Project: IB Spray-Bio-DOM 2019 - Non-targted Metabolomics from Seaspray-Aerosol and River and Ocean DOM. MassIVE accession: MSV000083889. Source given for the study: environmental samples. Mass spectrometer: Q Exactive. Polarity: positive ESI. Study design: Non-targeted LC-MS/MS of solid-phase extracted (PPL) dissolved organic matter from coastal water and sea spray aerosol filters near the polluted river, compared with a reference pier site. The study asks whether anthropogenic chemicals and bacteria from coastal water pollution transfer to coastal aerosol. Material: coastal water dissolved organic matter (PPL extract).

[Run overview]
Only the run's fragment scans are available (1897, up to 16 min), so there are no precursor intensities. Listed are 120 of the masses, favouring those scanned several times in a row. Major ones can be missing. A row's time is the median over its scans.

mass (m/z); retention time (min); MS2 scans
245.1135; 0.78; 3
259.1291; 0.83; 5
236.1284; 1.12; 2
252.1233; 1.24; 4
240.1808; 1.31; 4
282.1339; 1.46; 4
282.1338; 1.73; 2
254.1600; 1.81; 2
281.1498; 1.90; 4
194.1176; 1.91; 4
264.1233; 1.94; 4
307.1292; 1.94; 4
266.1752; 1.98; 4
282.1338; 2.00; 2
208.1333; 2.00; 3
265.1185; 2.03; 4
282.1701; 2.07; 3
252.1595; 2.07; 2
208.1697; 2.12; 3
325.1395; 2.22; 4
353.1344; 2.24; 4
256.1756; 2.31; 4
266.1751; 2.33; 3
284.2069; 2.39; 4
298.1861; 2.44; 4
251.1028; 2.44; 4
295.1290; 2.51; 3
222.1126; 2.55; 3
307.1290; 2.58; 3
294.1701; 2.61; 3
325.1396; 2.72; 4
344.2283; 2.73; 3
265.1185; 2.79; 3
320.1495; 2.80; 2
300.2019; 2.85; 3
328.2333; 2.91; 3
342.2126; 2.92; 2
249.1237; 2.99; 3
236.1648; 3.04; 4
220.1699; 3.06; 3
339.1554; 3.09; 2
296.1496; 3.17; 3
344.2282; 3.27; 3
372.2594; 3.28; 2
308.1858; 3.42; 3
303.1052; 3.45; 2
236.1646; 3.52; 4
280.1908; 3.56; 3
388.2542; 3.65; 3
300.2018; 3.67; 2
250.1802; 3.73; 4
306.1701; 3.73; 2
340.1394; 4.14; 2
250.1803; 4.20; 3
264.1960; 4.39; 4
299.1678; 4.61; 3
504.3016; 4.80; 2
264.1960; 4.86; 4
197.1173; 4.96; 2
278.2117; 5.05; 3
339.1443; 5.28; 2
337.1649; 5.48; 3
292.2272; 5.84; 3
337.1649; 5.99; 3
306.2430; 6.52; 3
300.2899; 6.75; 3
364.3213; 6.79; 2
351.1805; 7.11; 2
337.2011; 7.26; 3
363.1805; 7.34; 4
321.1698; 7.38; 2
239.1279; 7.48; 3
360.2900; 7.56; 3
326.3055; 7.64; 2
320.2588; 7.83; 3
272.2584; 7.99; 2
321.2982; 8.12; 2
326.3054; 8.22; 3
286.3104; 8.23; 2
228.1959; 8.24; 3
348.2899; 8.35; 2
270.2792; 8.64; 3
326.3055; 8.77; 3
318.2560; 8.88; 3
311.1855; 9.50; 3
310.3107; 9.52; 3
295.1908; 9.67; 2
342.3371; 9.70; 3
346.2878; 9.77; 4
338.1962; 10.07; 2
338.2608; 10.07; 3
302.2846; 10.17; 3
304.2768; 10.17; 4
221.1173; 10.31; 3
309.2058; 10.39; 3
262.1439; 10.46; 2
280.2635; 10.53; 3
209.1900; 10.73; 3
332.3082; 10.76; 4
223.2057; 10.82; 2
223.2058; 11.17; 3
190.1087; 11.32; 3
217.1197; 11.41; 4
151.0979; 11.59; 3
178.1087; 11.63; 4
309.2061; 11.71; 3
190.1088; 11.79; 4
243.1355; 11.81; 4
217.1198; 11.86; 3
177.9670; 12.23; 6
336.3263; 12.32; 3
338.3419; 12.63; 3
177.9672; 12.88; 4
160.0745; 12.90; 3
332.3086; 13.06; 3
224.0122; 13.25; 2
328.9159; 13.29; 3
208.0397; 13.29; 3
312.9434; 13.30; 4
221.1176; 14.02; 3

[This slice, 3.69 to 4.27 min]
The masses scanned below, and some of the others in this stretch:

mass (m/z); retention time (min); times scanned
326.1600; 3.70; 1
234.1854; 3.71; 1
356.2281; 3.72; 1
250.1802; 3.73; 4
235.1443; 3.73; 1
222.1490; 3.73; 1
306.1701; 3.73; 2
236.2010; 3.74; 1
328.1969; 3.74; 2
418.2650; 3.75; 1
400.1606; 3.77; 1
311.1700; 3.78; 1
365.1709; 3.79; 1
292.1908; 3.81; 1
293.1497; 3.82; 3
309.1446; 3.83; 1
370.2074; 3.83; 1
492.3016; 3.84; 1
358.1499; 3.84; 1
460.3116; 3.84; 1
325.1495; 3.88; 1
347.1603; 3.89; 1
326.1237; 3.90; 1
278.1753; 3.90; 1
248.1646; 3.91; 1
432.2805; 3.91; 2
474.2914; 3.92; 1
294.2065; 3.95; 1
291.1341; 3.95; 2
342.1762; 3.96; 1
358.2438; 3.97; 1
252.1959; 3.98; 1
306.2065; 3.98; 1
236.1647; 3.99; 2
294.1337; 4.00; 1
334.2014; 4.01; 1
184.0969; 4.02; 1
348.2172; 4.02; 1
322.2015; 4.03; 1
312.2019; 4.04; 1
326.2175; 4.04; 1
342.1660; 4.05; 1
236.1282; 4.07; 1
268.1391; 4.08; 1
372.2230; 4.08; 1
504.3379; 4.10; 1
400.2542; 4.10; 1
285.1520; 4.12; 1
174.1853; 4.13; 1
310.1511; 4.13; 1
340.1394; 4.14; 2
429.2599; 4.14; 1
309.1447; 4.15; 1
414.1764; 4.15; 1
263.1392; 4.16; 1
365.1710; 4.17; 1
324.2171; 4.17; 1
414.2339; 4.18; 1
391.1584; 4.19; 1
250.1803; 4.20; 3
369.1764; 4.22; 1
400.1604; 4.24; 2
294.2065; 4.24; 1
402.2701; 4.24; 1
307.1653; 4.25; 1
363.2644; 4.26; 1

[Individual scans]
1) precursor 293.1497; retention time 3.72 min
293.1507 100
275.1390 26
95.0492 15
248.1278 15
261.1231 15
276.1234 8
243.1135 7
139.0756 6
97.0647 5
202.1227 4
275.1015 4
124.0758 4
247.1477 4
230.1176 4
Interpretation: The ion is C15H21N2O4+. (p = 0.99).
Peak formulas, by exact mass:
293.1507: C15H21N2O4+ precursor
276.1234: C15H18NO4+ loss of NH3
275.1390: C15H19N2O3+ loss of H2O
261.1231: C14H17N2O3+ loss of CH4O
248.1278: C14H18NO3+ loss of CH3NO
243.1135: C14H15N2O2+
230.1176: C14H16NO2+ loss of CH5NO2
202.1227: C13H16NO+ loss of C2H5NO3
139.0756: C8H11O2+
124.0758: C7H10NO+
97.0647: C6H9O+
95.0492: C6H7O+
Candidates for C15H20N2O4 [M+H]+, with the chance of each:
Epiderstatin, CC1CC(C)C(O)=NC1=CC(=O)CC1CC(=O)N=C(O)C1 5%
Bripiodionen, CC(C)C1OC(=C2C(=O)C(CC(N)=O)N=C2O)C=CC1C 5%
none of these 90%

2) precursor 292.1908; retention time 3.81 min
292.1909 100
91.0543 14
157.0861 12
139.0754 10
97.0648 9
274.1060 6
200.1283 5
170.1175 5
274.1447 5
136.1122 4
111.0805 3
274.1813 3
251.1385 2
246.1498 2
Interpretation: The ion is C17H26NO3+. (p = 0.93).
Peak formulas, by exact mass:
292.1909: C17H26NO3+ precursor
274.1813: C17H24NO2+ loss of H2O
246.1498: C15H20NO2+ loss of C2H6O
200.1283: C10H18NO3+ loss of C7H8
170.1175: C9H16NO2+
157.0861: C8H13O3+
139.0754: C8H11O2+
136.1122: C9H14N+
111.0805: C7H11O+
97.0648: C6H9O+
91.0543: C7H7+

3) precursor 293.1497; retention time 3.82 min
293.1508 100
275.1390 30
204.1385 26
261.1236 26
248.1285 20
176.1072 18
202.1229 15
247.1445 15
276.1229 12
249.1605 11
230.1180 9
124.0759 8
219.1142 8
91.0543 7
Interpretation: The ion is C15H21N2O4+. (p = 0.99).
Peak formulas, by exact mass:
293.1508: C15H21N2O4+ precursor
276.1229: C15H18NO4+ loss of NH3
275.1390: C15H19N2O3+ loss of H2O
261.1236: C14H17N2O3+ loss of CH4O
249.1605: C14H21N2O2+ loss of CO2
248.1285: C14H18NO3+ loss of CH3NO
247.1445: C14H19N2O2+ loss of CH2O2
230.1180: C14H16NO2+ loss of CH5NO2
204.1385: C13H18NO+ loss of C2H3NO3
202.1229: C13H16NO+ loss of C2H5NO3
176.1072: C11H14NO+
124.0759: C7H10NO+
91.0543: C7H7+

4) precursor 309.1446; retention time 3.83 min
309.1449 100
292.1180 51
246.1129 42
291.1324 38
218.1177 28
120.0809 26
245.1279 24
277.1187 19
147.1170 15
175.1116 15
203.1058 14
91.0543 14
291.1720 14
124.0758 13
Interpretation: The ion is C15H21N2O5+. (p = 0.99).
Peak formulas, by exact mass:
309.1449: C15H21N2O5+ precursor
292.1180: C15H18NO5+ loss of NH3
277.1187: C14H17N2O4+ loss of CH4O
246.1129: C14H16NO3+ loss of CH5NO2
245.1279: C14H17N2O2+ loss of CH2O2 + H2O
218.1177: C13H16NO2+ loss of C2H5NO3
175.1116: C12H15O+
147.1170: C11H15+
124.0758: C7H10NO+
120.0809: C8H10N+
91.0543: C7H7+

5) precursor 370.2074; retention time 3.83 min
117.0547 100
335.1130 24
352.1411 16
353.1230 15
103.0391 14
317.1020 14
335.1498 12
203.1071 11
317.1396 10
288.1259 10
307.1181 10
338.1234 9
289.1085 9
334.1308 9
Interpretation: Ion C15H32NO9+, likely [M+NH4]+ of C15H28O9; structure open. (p = 0.92). Likely class: Carboxylic acids and derivatives.
Peak formulas, by exact mass:
203.1071: C13H15O2+
117.0547: C5H9O3+
103.0391: C4H7O3+
Candidates for C15H28O9 [M+NH4]+, with the chance of each:
COC(=O)CCOCCOCCOCCOCCOCC(=O)OC 21%
COC(=O)CCOCCOCCOCCOCCOCCC(=O)O 8%
none of these 71%

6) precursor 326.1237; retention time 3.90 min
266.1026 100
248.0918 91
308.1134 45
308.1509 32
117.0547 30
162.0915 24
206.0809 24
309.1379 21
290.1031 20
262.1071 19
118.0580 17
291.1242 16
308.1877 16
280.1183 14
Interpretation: The ion is C15H20NO7+. (p = 1.00).
Peak formulas, by exact mass:
308.1134: C15H18NO6+ loss of H2O
290.1031: C15H16NO5+ loss of 2 H2O
280.1183: C14H18NO5+ loss of CH2O2
266.1026: C13H16NO5+ loss of C2H4O2
262.1071: C14H16NO4+ loss of CH2O2 + H2O
248.0918: C13H14NO4+ loss of C2H6O3
206.0809: C11H12NO3+
162.0915: C10H12NO+
117.0547: C5H9O3+

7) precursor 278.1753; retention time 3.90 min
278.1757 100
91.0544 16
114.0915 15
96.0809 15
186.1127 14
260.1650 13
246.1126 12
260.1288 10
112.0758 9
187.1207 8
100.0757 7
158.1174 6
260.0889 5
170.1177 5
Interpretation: The ion is C16H24NO3+. (p = 0.97).
Peak formulas, by exact mass:
278.1757: C16H24NO3+ precursor
260.1650: C16H22NO2+ loss of H2O
186.1127: C9H16NO3+ loss of C7H8
170.1177: C9H16NO2+
158.1174: C8H16NO2+
114.0915: C6H12NO+
112.0758: C6H10NO+
100.0757: C5H10NO+
96.0809: C6H10N+
91.0544: C7H7+

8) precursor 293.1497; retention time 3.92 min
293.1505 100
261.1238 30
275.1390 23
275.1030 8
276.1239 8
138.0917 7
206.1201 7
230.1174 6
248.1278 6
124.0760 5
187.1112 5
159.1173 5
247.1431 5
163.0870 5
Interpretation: The ion is C15H21N2O4+. (p = 0.94).
Peak formulas, by exact mass:
293.1505: C15H21N2O4+ precursor
276.1239: C15H18NO4+ loss of NH3
275.1390: C15H19N2O3+ loss of H2O
261.1238: C14H17N2O3+ loss of CH4O
248.1278: C14H18NO3+ loss of CH3NO
230.1174: C14H16NO2+ loss of CH5NO2
187.1112: C13H15O+
163.0870: C9H11N2O+
159.1173: C12H15+
138.0917: C8H12NO+
124.0760: C7H10NO+
Candidates for C15H20N2O4 [M+H]+, with the chance of each:
Epiderstatin, CC1CC(C)C(O)=NC1=CC(=O)CC1CC(=O)N=C(O)C1 26%
Bripiodionen, CC(C)C1OC(=C2C(=O)C(CC(N)=O)N=C2O)C=CC1C 23%
none of these 51%

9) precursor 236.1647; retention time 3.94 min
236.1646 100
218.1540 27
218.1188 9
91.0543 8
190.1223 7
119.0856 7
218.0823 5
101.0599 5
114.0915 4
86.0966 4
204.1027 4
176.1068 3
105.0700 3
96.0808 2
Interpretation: The ion is C14H22NO2+. (p = 1.00).
Peak formulas, by exact mass:
236.1646: C14H22NO2+ precursor
218.1540: C14H20NO+ loss of H2O
190.1223: C12H16NO+ loss of C2H6O
176.1068: C11H14NO+ loss of C3H8O
119.0856: C9H11+
114.0915: C6H12NO+
105.0700: C8H9+
101.0599: C5H9O2+
96.0808: C6H10N+
91.0543: C7H7+
86.0966: C5H12N+

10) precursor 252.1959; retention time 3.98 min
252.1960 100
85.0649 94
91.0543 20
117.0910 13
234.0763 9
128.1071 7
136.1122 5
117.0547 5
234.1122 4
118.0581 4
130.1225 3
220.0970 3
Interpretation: The ion is C15H26NO2+. (p = 0.98).
Peak formulas, by exact mass:
252.1960: C15H26NO2+ precursor
136.1122: C9H14N+
128.1071: C7H14NO+
117.0910: C6H13O2+
91.0543: C7H7+
85.0649: C5H9O+

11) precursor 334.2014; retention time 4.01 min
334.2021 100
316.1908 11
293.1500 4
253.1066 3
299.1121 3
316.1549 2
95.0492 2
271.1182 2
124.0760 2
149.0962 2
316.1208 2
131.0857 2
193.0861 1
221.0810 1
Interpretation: The ion is C19H28NO4+. (p = 0.98).
Peak formulas, by exact mass:
334.2021: C19H28NO4+ precursor
316.1908: C19H26NO3+ loss of H2O
221.0810: C12H13O4+
193.0861: C11H13O3+
149.0962: C10H13O+
131.0857: C10H11+
124.0760: C7H10NO+
95.0492: C6H7O+

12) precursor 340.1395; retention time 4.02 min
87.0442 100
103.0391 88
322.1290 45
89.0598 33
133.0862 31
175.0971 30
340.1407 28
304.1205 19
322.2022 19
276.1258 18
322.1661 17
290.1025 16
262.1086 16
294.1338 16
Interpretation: The ion is C16H22NO7+. (p = 1.00).
Peak formulas, by exact mass:
340.1407: C16H22NO7+ precursor
322.1290: C16H20NO6+ loss of H2O
294.1338: C15H20NO5+ loss of CH2O2
290.1025: C15H16NO5+
175.0971: C8H15O4+
133.0862: C6H13O3+
103.0391: C4H7O3+
89.0598: C4H9O2+
87.0442: C4H7O2+

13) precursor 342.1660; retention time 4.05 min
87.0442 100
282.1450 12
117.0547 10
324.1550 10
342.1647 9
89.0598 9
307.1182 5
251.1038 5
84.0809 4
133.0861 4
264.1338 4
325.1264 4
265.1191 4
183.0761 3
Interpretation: Tentative composition C15H24N3O6+. (p = 0.71).
Peak formulas, by exact mass:
342.1647: C15H24N3O6+ precursor
324.1550: C15H22N3O5+ loss of H2O
282.1450: C13H20N3O4+ loss of C2H4O2
264.1338: C13H18N3O3+ loss of C2H6O3
251.1038: C12H15N2O4+ loss of C3H9NO2
133.0861: C6H13O3+
117.0547: C5H9O3+
89.0598: C4H9O2+
87.0442: C4H7O2+
84.0809: C5H10N+

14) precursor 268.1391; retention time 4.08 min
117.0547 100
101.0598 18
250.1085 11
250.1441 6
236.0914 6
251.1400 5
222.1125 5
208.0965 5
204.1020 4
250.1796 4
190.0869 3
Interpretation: Ion C10H22NO7+, likely [M+NH4]+ of C10H18O7; structure open. (p = 0.91). Likely class: Carboxylic acids and derivatives. This scan alone may not settle the call.
Peak formulas, by exact mass:
117.0547: C5H9O3+
101.0598: C5H9O2+

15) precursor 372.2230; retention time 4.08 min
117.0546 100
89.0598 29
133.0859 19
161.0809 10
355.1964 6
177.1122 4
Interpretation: Likely COC(=O)COCCOCCOCCOCCOCCOCCO (C15H30O9, [M+NH4]+). (p = 0.73). Likely class: Carboxylic acids and derivatives.
Peak formulas, by exact mass:
355.1964: C15H31O9+ loss of NH3
161.0809: C7H13O4+
133.0859: C6H13O3+ from *CCOCCOCCO
117.0546: C5H9O3+
89.0598: C4H9O2+ from *CCOCCO
Candidates for C15H30O9 [M+NH4]+, with the chance of each:
COC(=O)COCCOCCOCCOCCOCCOCCO 73%
O=C(O)CCOCCOCCOCCOCCOCCOCCO 5%
none of these 22%

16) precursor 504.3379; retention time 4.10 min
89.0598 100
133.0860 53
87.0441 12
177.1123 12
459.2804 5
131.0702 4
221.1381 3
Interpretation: [M+NH4]+ of C22H46O11; best candidate, uncertain: CCOCCOCCOCCOCCOCCOCCOCCOCCOCCOCCO. (p = 0.64). Likely class: Organooxygen compounds.
Peak formulas, by exact mass:
459.2804: C20H43O11+ loss of C2H7N
177.1123: C8H17O4+
133.0860: C6H13O3+
131.0702: C6H11O3+
89.0598: C4H9O2+
87.0441: C4H7O2+
Candidates for C22H46O11 [M+NH4]+, with the chance of each:
CCOCCOCCOCCOCCOCCOCCOCCOCCOCCOCCO 64%
OCCOCCOCCOCCOCCCCOCCOCCOCCOCCOCCO 3%
none of these 33%

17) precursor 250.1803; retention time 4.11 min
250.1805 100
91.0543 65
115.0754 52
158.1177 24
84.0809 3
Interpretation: Ion C15H24NO2+, likely [M]+ of C15H24NO2; structure open. (p = 0.76).
Peak formulas, by exact mass:
250.1805: C15H24NO2+ precursor
158.1177: C8H16NO2+ loss of C7H8
115.0754: C6H11O2+
91.0543: C7H7+
84.0809: C5H10N+
Candidates for C15H24NO2 [M]+, with the chance of each:
COC(=O)CCCC[N+](C)(C)Cc1ccccc1 (in silico) 8%
C[N+](C)(CCCCCC(=O)O)Cc1ccccc1 (in silico) 3%
benzyl-dimethyl-(3-propanoyloxypropyl)azanium, CCC(=O)OCCC[N+](C)(C)Cc1ccccc1 3%
none of these 86%

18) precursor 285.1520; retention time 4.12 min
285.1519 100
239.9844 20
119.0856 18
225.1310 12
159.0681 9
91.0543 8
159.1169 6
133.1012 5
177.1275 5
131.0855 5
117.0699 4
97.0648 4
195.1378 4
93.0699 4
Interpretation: Tentative composition C15H25O3S+. (p = 0.85).
Peak formulas, by exact mass:
285.1519: C15H25O3S+ precursor
225.1310: C13H21OS+ loss of C2H4O2
195.1378: C12H19O2+ loss of C3H6OS
177.1275: C12H17O+
159.1169: C12H15+
133.1012: C10H13+
131.0855: C10H11+
119.0856: C9H11+
117.0699: C9H9+
97.0648: C6H9O+
93.0699: C7H9+
91.0543: C7H7+

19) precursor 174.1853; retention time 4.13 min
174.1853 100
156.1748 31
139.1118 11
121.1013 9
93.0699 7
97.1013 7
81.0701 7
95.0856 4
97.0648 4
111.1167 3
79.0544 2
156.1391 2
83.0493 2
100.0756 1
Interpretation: Ion C10H24NO+, likely [M+H]+ of C10H23NO; structure open. (p = 0.90).
Peak formulas, by exact mass:
174.1853: C10H24NO+ precursor
156.1748: C10H22N+ loss of H2O
111.1167: C8H15+
97.1013: C7H13+
95.0856: C7H11+
81.0701: C6H9+
Candidates for C10H23NO [M+H]+, with the chance of each:
2-(dibutylamino)ethanol, CCCCN(CCO)CCCC 38%
none of these 62%

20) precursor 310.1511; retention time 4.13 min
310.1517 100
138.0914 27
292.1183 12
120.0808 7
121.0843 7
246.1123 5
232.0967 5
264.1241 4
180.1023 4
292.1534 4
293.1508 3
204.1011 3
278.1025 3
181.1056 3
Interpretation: Small ions: 138.0914 C8H12NO+, 120.0808 C8H10N+. Commonly read as 120.0808 (phenylalanine immonium), though other structures fit.

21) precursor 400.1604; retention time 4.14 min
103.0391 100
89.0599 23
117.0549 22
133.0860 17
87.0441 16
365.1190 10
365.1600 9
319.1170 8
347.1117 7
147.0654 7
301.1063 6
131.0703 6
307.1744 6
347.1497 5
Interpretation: Ion C18H26NO9+, likely [M+NH4]+ of C18H22O9; structure open. (p = 0.93).
Peak formulas, by exact mass:
319.1170: C17H19O6+
301.1063: C17H17O5+
147.0654: C6H11O4+
133.0860: C6H13O3+
131.0703: C6H11O3+
117.0549: C5H9O3+
103.0391: C4H7O3+
89.0599: C4H9O2+
87.0441: C4H7O2+

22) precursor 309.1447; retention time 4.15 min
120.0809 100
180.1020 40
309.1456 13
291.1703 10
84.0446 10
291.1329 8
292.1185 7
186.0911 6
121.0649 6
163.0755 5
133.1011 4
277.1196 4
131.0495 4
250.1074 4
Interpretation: Ion C15H21N2O5+, likely [M+H]+ of C15H20N2O5; structure open. (p = 0.96). Likely class: Carboxylic acids and derivatives.
Peak formulas, by exact mass:
309.1456: C15H21N2O5+ precursor
292.1185: C15H18NO5+ loss of NH3
186.0911: C12H12NO+
180.1020: C10H14NO2+
163.0755: C10H11O2+
121.0649: C8H9O+
120.0809: C8H10N+
84.0446: C4H6NO+
Candidates for C15H20N2O5 [M+H]+, with the chance of each:
COC(=O)C(Cc1ccccc1)NC(=O)CCC(N)C(=O)O (in silico) 23%
none of these 77%

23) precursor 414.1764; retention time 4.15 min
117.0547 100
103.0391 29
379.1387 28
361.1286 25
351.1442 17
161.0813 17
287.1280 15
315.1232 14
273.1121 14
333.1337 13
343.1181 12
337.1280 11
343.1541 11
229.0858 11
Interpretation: Tentative composition C19H28NO9+. (p = 0.73).
Peak formulas, by exact mass:
379.1387: C19H23O8+ loss of H2O + NH3
361.1286: C19H21O7+ loss of 2 H2O + NH3
351.1442: C18H23O7+ loss of CH5NO2
343.1181: C19H19O6+
337.1280: C17H21O7+ loss of C2H7NO2
333.1337: C18H21O6+
315.1232: C18H19O5+
287.1280: C17H19O4+
273.1121: C16H17O4+
161.0813: C7H13O4+
117.0547: C5H9O3+
103.0391: C4H7O3+

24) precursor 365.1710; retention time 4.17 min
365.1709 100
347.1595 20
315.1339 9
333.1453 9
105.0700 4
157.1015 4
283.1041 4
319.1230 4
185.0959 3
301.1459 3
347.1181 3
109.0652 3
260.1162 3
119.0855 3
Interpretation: Ion C18H25N2O6+, likely [M+H]+ of C18H24N2O6; structure open. (p = 0.79).
Peak formulas, by exact mass:
365.1709: C18H25N2O6+ precursor
347.1595: C18H23N2O5+ loss of H2O
333.1453: C17H21N2O5+ loss of CH4O
315.1339: C17H19N2O4+
260.1162: C14H16N2O3+•
185.0959: C13H13O+
157.1015: C12H13+
119.0855: C9H11+
109.0652: C7H9O+
105.0700: C8H9+

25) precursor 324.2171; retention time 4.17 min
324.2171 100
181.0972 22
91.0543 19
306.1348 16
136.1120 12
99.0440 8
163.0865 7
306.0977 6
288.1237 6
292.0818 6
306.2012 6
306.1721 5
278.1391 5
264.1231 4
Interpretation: Tentative composition C18H30NO4+.

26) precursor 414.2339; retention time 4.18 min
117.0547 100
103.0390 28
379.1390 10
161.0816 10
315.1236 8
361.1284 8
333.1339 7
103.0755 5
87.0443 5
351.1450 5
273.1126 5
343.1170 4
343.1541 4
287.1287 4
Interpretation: [M+NH4]+ of C17H32O10; a weak lead is COC(=O)CCOCCOCCOCCOCCOCCOCC(=O)OC or something close to it. (p = 0.51). Likely class: Carboxylic acids and derivatives.
Peak formulas, by exact mass:
161.0816: C7H13O4+
117.0547: C5H9O3+
103.0755: C5H11O2+
103.0390: C4H7O3+
87.0443: C4H7O2+
Candidates for C17H32O10 [M+NH4]+, with the chance of each:
COC(=O)CCOCCOCCOCCOCCOCCOCC(=O)OC 27%
COC(=O)CCOCCOCCOCCOCCOCCOCCC(=O)O 5%
none of these 68%

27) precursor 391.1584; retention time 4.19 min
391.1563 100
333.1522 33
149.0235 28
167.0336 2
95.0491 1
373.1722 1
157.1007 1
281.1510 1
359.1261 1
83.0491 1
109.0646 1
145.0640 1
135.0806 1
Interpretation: Ion C15H28NaO10+, likely [M+Na]+ of C15H28O10; structure open. This scan alone may not settle the call. (p = 0.70).
Peak formulas, by exact mass:
391.1563: C15H28NaO10+ precursor
333.1522: C13H26NaO8+ loss of C2H2O2
167.0336: C8H7O4+
149.0235: C8H5O3+
Candidates for C15H28O10 [M+Na]+, with the chance of each:
COC(=O)COCCOCCOCCOCCOCCOCC(=O)O 28%
none of these 72%

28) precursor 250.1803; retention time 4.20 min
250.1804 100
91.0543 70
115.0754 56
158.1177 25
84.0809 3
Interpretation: Ion C15H24NO2+, likely [M]+ of C15H24NO2; structure open. (p = 0.76).
Peak formulas, by exact mass:
250.1804: C15H24NO2+ precursor
158.1177: C8H16NO2+ loss of C7H8
115.0754: C6H11O2+
91.0543: C7H7+
84.0809: C5H10N+
Candidates for C15H24NO2 [M]+, with the chance of each:
COC(=O)CCCC[N+](C)(C)Cc1ccccc1 (in silico) 8%
C[N+](C)(CCCCCC(=O)O)Cc1ccccc1 (in silico) 3%
benzyl-dimethyl-(3-propanoyloxypropyl)azanium, CCC(=O)OCCC[N+](C)(C)Cc1ccccc1 3%
none of these 86%

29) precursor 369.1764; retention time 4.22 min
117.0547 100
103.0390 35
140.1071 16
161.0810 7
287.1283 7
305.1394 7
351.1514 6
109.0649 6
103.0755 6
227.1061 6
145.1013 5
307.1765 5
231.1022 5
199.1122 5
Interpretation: Elutes with scan 27, and the two masses fit one molecule, C15H28O10, as [M+Na]+ there and [M+H]+ here. That would make the ion C15H29O10+.
Peak formulas, by exact mass:
199.1122: C14H15O+
161.0810: C7H13O4+
145.1013: C11H13+
117.0547: C5H9O3+
109.0649: C7H9O+
103.0755: C5H11O2+
103.0390: C4H7O3+
Candidates for C15H28O10 [M+H]+, with the chance of each:
COC(=O)COCCOCCOCCOCCOCCOCC(=O)O 11%
none of these 89%

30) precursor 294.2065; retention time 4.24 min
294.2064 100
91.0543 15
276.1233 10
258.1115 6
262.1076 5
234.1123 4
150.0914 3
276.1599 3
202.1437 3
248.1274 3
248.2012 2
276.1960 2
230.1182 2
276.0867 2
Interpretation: Tentative composition C17H28NO3+. This ion alone may not settle the call.

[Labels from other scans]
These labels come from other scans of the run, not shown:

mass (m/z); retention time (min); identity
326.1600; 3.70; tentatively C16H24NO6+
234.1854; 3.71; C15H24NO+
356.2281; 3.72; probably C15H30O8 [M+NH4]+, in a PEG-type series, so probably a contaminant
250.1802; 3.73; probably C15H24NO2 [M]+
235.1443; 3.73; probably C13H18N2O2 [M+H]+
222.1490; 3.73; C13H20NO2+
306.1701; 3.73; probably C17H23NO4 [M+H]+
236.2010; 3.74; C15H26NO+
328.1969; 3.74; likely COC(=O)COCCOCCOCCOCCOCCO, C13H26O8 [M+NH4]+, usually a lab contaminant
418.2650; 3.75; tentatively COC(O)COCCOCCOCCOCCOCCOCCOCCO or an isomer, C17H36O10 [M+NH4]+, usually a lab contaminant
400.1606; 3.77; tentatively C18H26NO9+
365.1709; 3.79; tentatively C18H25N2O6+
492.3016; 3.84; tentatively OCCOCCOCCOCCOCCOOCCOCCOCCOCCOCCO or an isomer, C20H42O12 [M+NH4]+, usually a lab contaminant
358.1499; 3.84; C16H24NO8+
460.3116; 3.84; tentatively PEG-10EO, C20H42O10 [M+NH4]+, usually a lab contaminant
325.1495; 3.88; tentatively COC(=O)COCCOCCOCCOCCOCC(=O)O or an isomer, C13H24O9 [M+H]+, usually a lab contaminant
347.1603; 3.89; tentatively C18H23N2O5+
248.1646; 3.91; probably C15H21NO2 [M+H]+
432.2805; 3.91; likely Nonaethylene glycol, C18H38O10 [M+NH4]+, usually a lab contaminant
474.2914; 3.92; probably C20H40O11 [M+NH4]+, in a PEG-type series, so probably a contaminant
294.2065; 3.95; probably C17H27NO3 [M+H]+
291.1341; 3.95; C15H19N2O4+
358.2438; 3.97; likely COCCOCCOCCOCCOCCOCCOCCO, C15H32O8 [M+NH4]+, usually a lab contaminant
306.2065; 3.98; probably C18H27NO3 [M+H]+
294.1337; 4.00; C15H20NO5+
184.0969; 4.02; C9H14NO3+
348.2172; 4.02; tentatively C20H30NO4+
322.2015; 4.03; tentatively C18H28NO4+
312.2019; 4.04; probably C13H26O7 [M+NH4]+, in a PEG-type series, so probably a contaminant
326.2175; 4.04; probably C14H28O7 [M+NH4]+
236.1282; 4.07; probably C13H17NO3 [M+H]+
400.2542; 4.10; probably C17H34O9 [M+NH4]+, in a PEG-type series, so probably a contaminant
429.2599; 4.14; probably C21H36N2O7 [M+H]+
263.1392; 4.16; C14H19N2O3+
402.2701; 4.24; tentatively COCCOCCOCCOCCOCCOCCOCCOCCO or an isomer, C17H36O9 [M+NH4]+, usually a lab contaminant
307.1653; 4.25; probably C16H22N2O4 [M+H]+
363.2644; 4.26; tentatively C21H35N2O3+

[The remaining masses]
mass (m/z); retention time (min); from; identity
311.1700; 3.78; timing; probably [M+H]+ of the molecule that gives 328.1969 (likely COC(=O)COCCOCCOCCOCCOCCO), usually a lab contaminant
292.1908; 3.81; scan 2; C17H26NO3+
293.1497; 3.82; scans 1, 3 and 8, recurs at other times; C15H21N2O4+ (perhaps background, or a peak's tail)
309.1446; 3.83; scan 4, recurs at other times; C15H21N2O5+ (perhaps background, or a peak's tail)
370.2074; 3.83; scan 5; probably C15H28O9 [M+NH4]+
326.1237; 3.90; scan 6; C15H20NO7+
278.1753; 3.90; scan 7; C16H24NO3+
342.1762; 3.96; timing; probably [M+NH4]+ of the molecule that gives 325.1495 (tentatively COC(=O)COCCOCCOCCOCCOCC(=O)O or an isomer), usually a lab contaminant
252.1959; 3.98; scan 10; C15H26NO2+
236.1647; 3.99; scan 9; C14H22NO2+
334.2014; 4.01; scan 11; C19H28NO4+
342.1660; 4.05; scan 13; tentatively C15H24N3O6+
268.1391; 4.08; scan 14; probably C10H18O7 [M+NH4]+
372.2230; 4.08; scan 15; likely COC(=O)COCCOCCOCCOCCOCCOCCO, C15H30O9 [M+NH4]+, usually a lab contaminant
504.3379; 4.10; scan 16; tentatively CCOCCOCCOCCOCCOCCOCCOCCOCCOCCOCCO, C22H46O11 [M+NH4]+, usually a lab contaminant
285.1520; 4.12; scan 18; tentatively C15H25O3S+
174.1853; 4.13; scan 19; probably C10H23NO [M+H]+
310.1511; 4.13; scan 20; unknown
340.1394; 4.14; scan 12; C16H22NO7+
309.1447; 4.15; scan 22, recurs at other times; probably C15H20N2O5 [M+H]+ (perhaps background, or a peak's tail)
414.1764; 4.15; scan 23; tentatively C19H28NO9+
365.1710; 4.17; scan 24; probably C18H24N2O6 [M+H]+
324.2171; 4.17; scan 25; tentatively C18H30NO4+
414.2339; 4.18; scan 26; tentatively COC(=O)CCOCCOCCOCCOCCOCCOCC(=O)OC or an isomer, C17H32O10 [M+NH4]+, usually a lab contaminant
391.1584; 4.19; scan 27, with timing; probably [M+Na]+ of the molecule that gives 369.1764 (C15H28O10)
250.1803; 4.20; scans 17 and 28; probably C15H24NO2 [M]+
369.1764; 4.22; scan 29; probably C15H28O10 [M+H]+
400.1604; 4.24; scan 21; probably C18H22O9 [M+NH4]+
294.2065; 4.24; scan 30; tentatively C17H28NO3+

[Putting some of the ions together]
- At 3.74 min, 2 masses probably come from one molecule, likely COC(=O)COCCOCCOCCOCCOCCO (C13H26O8), usually a lab contaminant: 328.1969 [M+NH4]+ and 311.1700 [M+H]+.
- At 3.88 min, 2 masses probably come from one molecule, tentatively COC(=O)COCCOCCOCCOCCOCC(=O)O or an isomer (C13H24O9), usually a lab contaminant: 325.1495 [M+H]+ and 342.1762 [M+NH4]+.
- At 4.22 min, 2 masses probably come from one molecule, C15H28O10: 369.1764 [M+H]+ and 391.1584 [M+Na]+.